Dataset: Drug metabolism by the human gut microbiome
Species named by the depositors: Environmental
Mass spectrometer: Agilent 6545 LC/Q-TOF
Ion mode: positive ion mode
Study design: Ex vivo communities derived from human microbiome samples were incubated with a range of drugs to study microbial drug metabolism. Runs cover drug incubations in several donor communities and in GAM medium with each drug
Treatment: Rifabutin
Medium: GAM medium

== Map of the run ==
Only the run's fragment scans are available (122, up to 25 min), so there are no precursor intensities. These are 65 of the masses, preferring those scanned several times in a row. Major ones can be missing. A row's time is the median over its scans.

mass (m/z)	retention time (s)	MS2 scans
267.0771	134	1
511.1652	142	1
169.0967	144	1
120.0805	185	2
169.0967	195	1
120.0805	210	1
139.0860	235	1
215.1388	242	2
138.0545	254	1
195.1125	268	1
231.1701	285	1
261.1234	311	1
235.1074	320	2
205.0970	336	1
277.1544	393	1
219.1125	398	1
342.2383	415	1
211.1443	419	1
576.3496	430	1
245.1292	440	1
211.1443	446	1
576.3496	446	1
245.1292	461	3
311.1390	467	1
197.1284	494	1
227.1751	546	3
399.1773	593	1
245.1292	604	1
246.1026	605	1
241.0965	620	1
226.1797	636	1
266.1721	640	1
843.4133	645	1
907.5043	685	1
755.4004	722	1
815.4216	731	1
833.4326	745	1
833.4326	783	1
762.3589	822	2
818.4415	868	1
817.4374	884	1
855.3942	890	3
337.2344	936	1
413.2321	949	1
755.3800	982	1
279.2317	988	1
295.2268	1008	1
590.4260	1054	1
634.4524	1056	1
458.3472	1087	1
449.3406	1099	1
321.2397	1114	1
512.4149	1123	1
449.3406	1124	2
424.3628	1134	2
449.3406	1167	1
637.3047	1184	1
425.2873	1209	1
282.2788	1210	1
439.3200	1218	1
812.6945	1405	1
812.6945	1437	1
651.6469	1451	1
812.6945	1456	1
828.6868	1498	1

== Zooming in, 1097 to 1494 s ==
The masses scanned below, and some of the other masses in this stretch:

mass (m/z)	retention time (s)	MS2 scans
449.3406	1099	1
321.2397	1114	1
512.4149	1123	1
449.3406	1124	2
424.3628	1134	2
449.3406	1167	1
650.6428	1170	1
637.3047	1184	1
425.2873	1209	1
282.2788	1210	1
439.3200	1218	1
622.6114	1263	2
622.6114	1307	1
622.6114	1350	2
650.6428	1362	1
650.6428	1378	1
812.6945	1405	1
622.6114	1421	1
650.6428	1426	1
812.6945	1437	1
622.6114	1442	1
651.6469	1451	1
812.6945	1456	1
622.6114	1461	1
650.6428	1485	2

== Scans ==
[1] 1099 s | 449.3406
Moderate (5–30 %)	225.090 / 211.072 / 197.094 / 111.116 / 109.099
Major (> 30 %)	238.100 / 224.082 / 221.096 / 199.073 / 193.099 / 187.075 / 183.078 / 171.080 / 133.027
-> Likely formula C31H44O2 ([M+H]+, ion C31H45O2+). (p = 0.73). Class: Prenol lipids.
Ranked candidates: Phytonadione epoxide, (E,2S,3R)-, CC(=CCC12OC1(C)C(=O)c1ccccc1C2=O)CCCC(C)CCCC(C)CCCC(C)C as [M+H-H2O]+, p=9% | CC(C=CCC(C)CCCC(C)CCCC(C)C)=CC=C1C(=O)c2ccccc2C(=O)C1C as [M+H]+ (in silico), p=6% | C#CC(C)(CCCC(C)CCCC(C)CCCC(C)C)C1=C(C)C(=O)c2ccccc2C1=O as [M+H]+, p=3% | none of these, p=82%
Assigned peaks: m/z 225.090 C15H13O2+ | m/z 221.096 C16H13O+ | m/z 199.073 C13H11O2+ | m/z 197.094 C14H13O+ | m/z 187.075 C12H11O2+ | m/z 171.080 C12H11O+ | m/z 133.027 C8H5O2+ | m/z 111.116 C8H15+ | m/z 109.099 C8H13+

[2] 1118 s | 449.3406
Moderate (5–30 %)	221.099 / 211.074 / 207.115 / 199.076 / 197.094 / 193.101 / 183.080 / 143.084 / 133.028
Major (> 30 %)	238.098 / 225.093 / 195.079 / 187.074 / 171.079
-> Likely formula C31H44O2 ([M+H]+, ion C31H45O2+). (p = 0.74). Class: Prenol lipids.
Ranked candidates: Phytonadione epoxide, (E,2S,3R)-, CC(=CCC12OC1(C)C(=O)c1ccccc1C2=O)CCCC(C)CCCC(C)CCCC(C)C as [M+H-H2O]+, p=9% | CC(C=CCC(C)CCCC(C)CCCC(C)C)=CC=C1C(=O)c2ccccc2C(=O)C1C as [M+H]+ (in silico), p=6% | C#CC(C)(CCCC(C)CCCC(C)CCCC(C)C)C1=C(C)C(=O)c2ccccc2C1=O as [M+H]+, p=3% | none of these, p=82%
Assigned peaks: m/z 211.074 C14H11O2+ | m/z 207.115 C16H15+ | m/z 199.076 C13H11O2+ | m/z 197.094 C14H13O+ | m/z 195.079 C14H11O+ | m/z 193.101 C15H13+ | m/z 187.074 C12H11O2+ | m/z 183.080 C13H11O+ | m/z 171.079 C12H11O+ | m/z 143.084 C11H11+ | m/z 133.028 C8H5O2+

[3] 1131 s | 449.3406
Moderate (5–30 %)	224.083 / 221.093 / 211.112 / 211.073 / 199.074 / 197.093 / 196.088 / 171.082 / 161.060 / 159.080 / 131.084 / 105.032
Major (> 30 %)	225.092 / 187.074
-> Likely formula C31H44O2 ([M+H]+, ion C31H45O2+). (p = 0.74). Class: Prenol lipids.
Ranked candidates: Phytonadione epoxide, (E,2S,3R)-, CC(=CCC12OC1(C)C(=O)c1ccccc1C2=O)CCCC(C)CCCC(C)CCCC(C)C as [M+H-H2O]+, p=9% | CC(C=CCC(C)CCCC(C)CCCC(C)C)=CC=C1C(=O)c2ccccc2C(=O)C1C as [M+H]+ (in silico), p=6% | C#CC(C)(CCCC(C)CCCC(C)CCCC(C)C)C1=C(C)C(=O)c2ccccc2C1=O as [M+H]+, p=3% | none of these, p=82%
Assigned peaks: m/z 225.092 C15H13O2+ | m/z 211.112 C15H15O+ | m/z 211.073 C14H11O2+ | m/z 199.074 C13H11O2+ | m/z 187.074 C12H11O2+ | m/z 161.060 C10H9O2+ | m/z 159.080 C11H11O+ | m/z 131.084 C10H11+ | m/z 105.032 C7H5O+

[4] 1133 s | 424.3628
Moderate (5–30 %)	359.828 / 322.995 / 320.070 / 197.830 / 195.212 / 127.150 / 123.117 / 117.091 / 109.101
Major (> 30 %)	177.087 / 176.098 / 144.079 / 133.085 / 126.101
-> Tentatively Laureth-5, CCCCCCCCCCCCOCCOCCOCCOCCOCCO or a related isomer (C22H46O6, [M+NH4]+). Some main peaks are unassigned, so the spectrum may be mixed.

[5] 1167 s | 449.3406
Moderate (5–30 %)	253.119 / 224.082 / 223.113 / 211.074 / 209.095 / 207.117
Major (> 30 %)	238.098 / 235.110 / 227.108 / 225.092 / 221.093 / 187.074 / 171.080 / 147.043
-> Likely formula C31H44O2 ([M+H]+, ion C31H45O2+). (p = 0.72). Class: Prenol lipids.
Ranked candidates: Phytonadione epoxide, (E,2S,3R)-, CC(=CCC12OC1(C)C(=O)c1ccccc1C2=O)CCCC(C)CCCC(C)CCCC(C)C as [M+H-H2O]+, p=9% | CC(C=CCC(C)CCCC(C)CCCC(C)C)=CC=C1C(=O)c2ccccc2C(=O)C1C as [M+H]+ (in silico), p=6% | C#CC(C)(CCCC(C)CCCC(C)CCCC(C)C)C1=C(C)C(=O)c2ccccc2C1=O as [M+H]+, p=3% | none of these, p=82%
Assigned peaks: m/z 235.110 C17H15O+ | m/z 227.108 C15H15O2+ | m/z 225.092 C15H13O2+ | m/z 221.093 C16H13O+ | m/z 211.074 C14H11O2+ | m/z 209.095 C15H13O+ | m/z 207.117 C16H15+ | m/z 187.074 C12H11O2+ | m/z 171.080 C12H11O+ | m/z 147.043 C9H7O2+

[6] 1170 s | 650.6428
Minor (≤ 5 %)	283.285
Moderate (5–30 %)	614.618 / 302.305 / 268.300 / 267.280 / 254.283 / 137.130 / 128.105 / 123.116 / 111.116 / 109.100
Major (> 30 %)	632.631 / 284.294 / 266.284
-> A weak lead: Cer 42:1;O2, C42H83NO3, [M+H]+. (p = 0.64).
Assigned peaks: m/z 632.631 C42H82NO2+ loss of H2O | m/z 614.618 C42H80NO+ loss of 2 H2O | m/z 302.305 C18H40NO2+ | m/z 284.294 C18H38NO+ | m/z 268.300 C18H38N+ | m/z 266.284 C18H36N+ | m/z 254.283 C17H36N+ | m/z 123.116 C9H15+ | m/z 111.116 C8H15+ | m/z 109.100 C8H13+

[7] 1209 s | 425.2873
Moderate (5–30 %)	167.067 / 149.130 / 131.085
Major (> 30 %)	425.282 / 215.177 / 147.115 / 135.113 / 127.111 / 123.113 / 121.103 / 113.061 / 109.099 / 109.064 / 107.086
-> Low-mass fragments fit 131.085 C10H11+, 107.086 C8H11+. No confident formula. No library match.

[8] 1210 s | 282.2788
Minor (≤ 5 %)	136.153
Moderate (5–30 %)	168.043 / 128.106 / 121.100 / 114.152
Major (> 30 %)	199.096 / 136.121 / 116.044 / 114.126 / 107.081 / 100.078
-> Ion formula probably C18H36NO+. Some main peaks are unassigned, so the spectrum may be mixed.

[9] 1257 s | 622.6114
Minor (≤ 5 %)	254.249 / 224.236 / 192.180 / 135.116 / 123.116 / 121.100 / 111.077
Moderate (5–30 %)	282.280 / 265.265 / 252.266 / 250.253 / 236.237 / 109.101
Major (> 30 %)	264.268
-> Cer 18:1;O2/22:0, C40H79NO3, [M+H]+; ceramide by its class-specific fragments.
Assigned peaks: m/z 282.280 C18H36NO+ | m/z 264.268 C18H34N+ | m/z 252.266 C17H34N+ | m/z 250.253 C17H32N+ | m/z 236.237 C16H30N+ | m/z 121.100 C9H13+ | m/z 109.101 C8H13+

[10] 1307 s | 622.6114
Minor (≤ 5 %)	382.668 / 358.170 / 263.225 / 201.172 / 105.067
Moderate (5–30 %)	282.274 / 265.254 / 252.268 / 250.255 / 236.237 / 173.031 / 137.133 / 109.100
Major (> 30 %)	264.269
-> Likely formula C40H79NO3 ([M+H]+, ion C40H80NO3+). (p = 0.94). Class: Sphingolipids.
Assigned peaks: m/z 264.269 C18H34N+ | m/z 252.268 C17H34N+ | m/z 236.237 C16H30N+ | m/z 137.133 C10H17+ | m/z 109.100 C8H13+

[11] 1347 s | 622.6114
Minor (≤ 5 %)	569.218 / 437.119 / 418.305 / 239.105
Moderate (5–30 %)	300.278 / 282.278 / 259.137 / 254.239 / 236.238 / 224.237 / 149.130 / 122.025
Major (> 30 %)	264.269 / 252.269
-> ceramide; Cer 18:1;O2/22:0; C40H79NO3; [M+H]+. Double-bond positions are not determined.
Assigned peaks: m/z 282.278 C18H36NO+ | m/z 264.269 C18H34N+ | m/z 252.269 C17H34N+ | m/z 236.238 C16H30N+ | m/z 224.237 C15H30N+

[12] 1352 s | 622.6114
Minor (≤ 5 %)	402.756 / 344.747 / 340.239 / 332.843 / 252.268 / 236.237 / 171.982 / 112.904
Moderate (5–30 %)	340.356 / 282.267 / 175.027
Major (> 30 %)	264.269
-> Probably Cer 40:1;O2, C40H79NO3, as [M+H]+. (p = 0.88).
Assigned peaks: m/z 340.356 C22H46NO+ | m/z 264.269 C18H34N+ | m/z 252.268 C17H34N+

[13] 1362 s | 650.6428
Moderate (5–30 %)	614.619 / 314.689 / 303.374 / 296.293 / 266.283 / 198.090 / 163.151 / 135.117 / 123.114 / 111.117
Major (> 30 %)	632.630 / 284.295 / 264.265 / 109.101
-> Likely formula C42H83NO3 ([M+H]+, ion C42H84NO3+). (p = 0.84). Class: Sphingolipids.
Assigned peaks: m/z 632.630 C42H82NO2+ loss of H2O | m/z 614.619 C42H80NO+ loss of 2 H2O | m/z 296.293 C19H38NO+ | m/z 284.295 C18H38NO+ | m/z 266.283 C18H36N+ | m/z 135.117 C10H15+ | m/z 111.117 C8H15+ | m/z 109.101 C8H13+

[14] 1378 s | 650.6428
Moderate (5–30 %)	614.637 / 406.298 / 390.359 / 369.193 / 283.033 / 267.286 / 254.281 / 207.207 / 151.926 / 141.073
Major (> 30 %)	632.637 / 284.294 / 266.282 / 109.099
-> A weak lead: Cer 42:1;O2, C42H83NO3, [M+H]+. (p = 0.62).
Assigned peaks: m/z 632.637 C42H82NO2+ loss of H2O | m/z 284.294 C18H38NO+ | m/z 266.282 C18H36N+ | m/z 254.281 C17H36N+ | m/z 109.099 C8H13+

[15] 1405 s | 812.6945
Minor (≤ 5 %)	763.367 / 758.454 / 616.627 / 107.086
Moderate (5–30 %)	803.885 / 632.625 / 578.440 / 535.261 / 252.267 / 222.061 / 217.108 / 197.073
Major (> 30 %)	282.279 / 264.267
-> Lipid: HexCer 18:1;O2/24:0 (C48H93NO8, [M+H]+). Double-bond positions are not determined.
Assigned peaks: m/z 282.279 C18H36NO+ | m/z 264.267 C18H34N+ | m/z 252.267 C17H34N+ | m/z 222.061 C7H12NO7+ | m/z 217.108 C10H17O5+ | m/z 107.086 C8H11+

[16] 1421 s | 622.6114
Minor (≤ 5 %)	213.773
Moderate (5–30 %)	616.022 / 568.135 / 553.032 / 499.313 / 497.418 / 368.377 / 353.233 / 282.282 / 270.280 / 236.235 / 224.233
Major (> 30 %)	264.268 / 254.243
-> Probably Cer 40:1;O2, C40H79NO3, as [M+H]+. (p = 0.73).
Assigned peaks: m/z 270.280 C17H36NO+ | m/z 264.268 C18H34N+ | m/z 236.235 C16H30N+

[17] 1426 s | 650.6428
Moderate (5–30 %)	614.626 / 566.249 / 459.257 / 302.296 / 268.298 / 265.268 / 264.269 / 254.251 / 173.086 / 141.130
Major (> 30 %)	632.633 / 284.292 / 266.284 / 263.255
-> Likely formula C42H83NO3 ([M+H]+, ion C42H84NO3+). (p = 0.98). Class: Sphingolipids.
Assigned peaks: m/z 632.633 C42H82NO2+ loss of H2O | m/z 614.626 C42H80NO+ loss of 2 H2O | m/z 284.292 C18H38NO+ | m/z 268.298 C18H38N+ | m/z 266.284 C18H36N+ | m/z 264.269 C18H34N+

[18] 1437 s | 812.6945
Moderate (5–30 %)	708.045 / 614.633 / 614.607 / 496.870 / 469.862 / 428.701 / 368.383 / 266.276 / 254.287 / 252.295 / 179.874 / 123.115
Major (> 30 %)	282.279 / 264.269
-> Fragments are those of a hexosylceramide. Mass fits HexCer 18:1;O2/24:0, C48H93NO8, as [M+H]+.
Assigned peaks: m/z 614.607 C38H80NO4+ | m/z 282.279 C18H36NO+ | m/z 264.269 C18H34N+ | m/z 123.115 C9H15+

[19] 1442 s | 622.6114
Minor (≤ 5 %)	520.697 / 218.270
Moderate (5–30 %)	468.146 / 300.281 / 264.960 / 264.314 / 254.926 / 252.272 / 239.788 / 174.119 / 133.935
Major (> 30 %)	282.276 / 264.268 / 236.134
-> Level 3: Cer 18:1;O2/22:0 | C40H79NO3 | [M+H]+.
Assigned peaks: m/z 282.276 C18H36NO+ | m/z 264.268 C18H34N+

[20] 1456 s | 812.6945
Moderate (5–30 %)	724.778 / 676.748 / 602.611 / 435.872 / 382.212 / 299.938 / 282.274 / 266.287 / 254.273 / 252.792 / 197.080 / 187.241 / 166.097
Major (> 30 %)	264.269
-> [M+H]+ of HexCer 18:1;O2/24:0, C48H93NO8 (rule-based lipid annotation).
Assigned peaks: m/z 264.269 C18H34N+ | m/z 197.080 C10H13O4+

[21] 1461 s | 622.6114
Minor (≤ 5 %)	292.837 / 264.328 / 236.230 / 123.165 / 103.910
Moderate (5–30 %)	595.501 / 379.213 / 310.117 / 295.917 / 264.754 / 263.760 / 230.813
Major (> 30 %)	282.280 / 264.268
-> The fragments point to ceramide: Cer 18:1;O2/22:0, C40H79NO3, [M+H]+. Double-bond positions are not determined.
Assigned peaks: m/z 282.280 C18H36NO+ | m/z 264.268 C18H34N+

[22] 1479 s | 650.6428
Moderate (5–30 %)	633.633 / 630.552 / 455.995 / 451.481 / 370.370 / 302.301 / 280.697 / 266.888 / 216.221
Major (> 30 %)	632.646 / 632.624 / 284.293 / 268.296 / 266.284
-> Likely formula C42H83NO3 ([M+H]+, ion C42H84NO3+).

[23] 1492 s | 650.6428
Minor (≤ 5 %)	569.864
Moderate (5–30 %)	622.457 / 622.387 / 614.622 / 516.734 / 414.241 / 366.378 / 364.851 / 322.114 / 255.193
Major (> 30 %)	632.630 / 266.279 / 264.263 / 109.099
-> Likely formula C42H83NO3 ([M+H]+, ion C42H84NO3+). Some main peaks are unassigned, so the spectrum may be mixed.

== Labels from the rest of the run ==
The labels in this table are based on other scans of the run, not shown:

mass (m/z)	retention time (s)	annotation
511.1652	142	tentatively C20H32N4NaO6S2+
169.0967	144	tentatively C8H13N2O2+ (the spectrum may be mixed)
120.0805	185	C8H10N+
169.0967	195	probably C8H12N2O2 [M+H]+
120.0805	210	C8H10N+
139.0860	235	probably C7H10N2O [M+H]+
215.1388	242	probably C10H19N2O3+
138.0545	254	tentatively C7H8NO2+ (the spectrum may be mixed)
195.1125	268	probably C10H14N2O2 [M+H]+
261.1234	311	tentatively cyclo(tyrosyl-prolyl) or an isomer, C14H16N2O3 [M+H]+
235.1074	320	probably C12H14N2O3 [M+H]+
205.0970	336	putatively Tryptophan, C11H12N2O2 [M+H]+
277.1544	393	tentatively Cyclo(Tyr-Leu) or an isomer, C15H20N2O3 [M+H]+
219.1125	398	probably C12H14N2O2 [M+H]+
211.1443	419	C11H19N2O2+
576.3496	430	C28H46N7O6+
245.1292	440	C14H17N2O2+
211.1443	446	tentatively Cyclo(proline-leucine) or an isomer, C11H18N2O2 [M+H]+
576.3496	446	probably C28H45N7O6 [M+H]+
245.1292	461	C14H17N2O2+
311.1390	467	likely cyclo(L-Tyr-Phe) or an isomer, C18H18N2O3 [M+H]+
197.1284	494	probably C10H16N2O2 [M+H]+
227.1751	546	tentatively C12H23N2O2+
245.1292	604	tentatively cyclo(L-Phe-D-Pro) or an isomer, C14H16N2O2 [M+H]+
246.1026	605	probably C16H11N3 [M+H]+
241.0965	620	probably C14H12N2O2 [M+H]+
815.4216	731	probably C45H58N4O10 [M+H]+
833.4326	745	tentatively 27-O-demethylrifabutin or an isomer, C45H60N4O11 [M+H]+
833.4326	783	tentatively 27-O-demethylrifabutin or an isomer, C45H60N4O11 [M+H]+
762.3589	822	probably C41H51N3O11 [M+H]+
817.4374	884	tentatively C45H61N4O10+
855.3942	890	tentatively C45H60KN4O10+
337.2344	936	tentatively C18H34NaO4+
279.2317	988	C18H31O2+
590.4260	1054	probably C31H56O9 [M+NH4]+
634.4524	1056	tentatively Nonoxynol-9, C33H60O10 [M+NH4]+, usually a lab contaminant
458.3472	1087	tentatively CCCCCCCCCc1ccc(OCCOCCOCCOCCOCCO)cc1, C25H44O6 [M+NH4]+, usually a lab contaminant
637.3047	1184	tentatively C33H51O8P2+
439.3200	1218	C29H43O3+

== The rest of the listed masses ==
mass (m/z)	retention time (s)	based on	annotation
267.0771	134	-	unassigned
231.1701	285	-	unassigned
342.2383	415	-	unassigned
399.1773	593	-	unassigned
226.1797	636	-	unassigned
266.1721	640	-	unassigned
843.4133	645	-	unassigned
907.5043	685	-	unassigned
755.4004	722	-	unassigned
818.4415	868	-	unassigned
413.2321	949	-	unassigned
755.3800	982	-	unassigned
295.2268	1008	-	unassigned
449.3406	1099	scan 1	probably C31H44O2 [M+H]+
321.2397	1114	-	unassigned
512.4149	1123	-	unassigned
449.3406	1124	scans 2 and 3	probably C31H44O2 [M+H]+
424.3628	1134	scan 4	tentatively Laureth-5 or an isomer, C22H46O6 [M+NH4]+ (the spectrum may be mixed), usually a lab contaminant
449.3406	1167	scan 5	probably C31H44O2 [M+H]+
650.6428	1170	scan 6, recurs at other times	tentatively Cer 42:1;O2, C42H83NO3 [M+H]+ (perhaps background, or a peak's tail)
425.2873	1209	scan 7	unassigned
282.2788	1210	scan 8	tentatively C18H36NO+ (the spectrum may be mixed)
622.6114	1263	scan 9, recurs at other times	Cer 18:1;O2/22:0, C40H79NO3 [M+H]+ (perhaps background, or a peak's tail)
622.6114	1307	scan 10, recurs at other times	probably C40H79NO3 [M+H]+ (perhaps background, or a peak's tail)
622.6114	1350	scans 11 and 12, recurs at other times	Cer 18:1;O2/22:0, C40H79NO3 [M+H]+ (perhaps background, or a peak's tail)
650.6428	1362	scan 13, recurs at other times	probably C42H83NO3 [M+H]+ (perhaps background, or a peak's tail)
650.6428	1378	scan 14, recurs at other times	tentatively Cer 42:1;O2, C42H83NO3 [M+H]+ (perhaps background, or a peak's tail)
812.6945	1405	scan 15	HexCer 18:1;O2/24:0, C48H93NO8 [M+H]+
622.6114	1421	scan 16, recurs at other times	likely Cer 40:1;O2, C40H79NO3 [M+H]+ (perhaps background, or a peak's tail)
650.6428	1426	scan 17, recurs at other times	probably C42H83NO3 [M+H]+ (perhaps background, or a peak's tail)
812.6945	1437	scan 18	HexCer 18:1;O2/24:0, C48H93NO8 [M+H]+
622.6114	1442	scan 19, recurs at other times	Cer 18:1;O2/22:0, C40H79NO3 [M+H]+ (perhaps background, or a peak's tail)
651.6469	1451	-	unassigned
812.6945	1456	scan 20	HexCer 18:1;O2/24:0, C48H93NO8 [M+H]+
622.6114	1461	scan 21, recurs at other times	Cer 18:1;O2/22:0, C40H79NO3 [M+H]+ (perhaps background, or a peak's tail)
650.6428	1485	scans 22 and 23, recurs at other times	probably C42H83NO3 [M+H]+ (perhaps background, or a peak's tail)
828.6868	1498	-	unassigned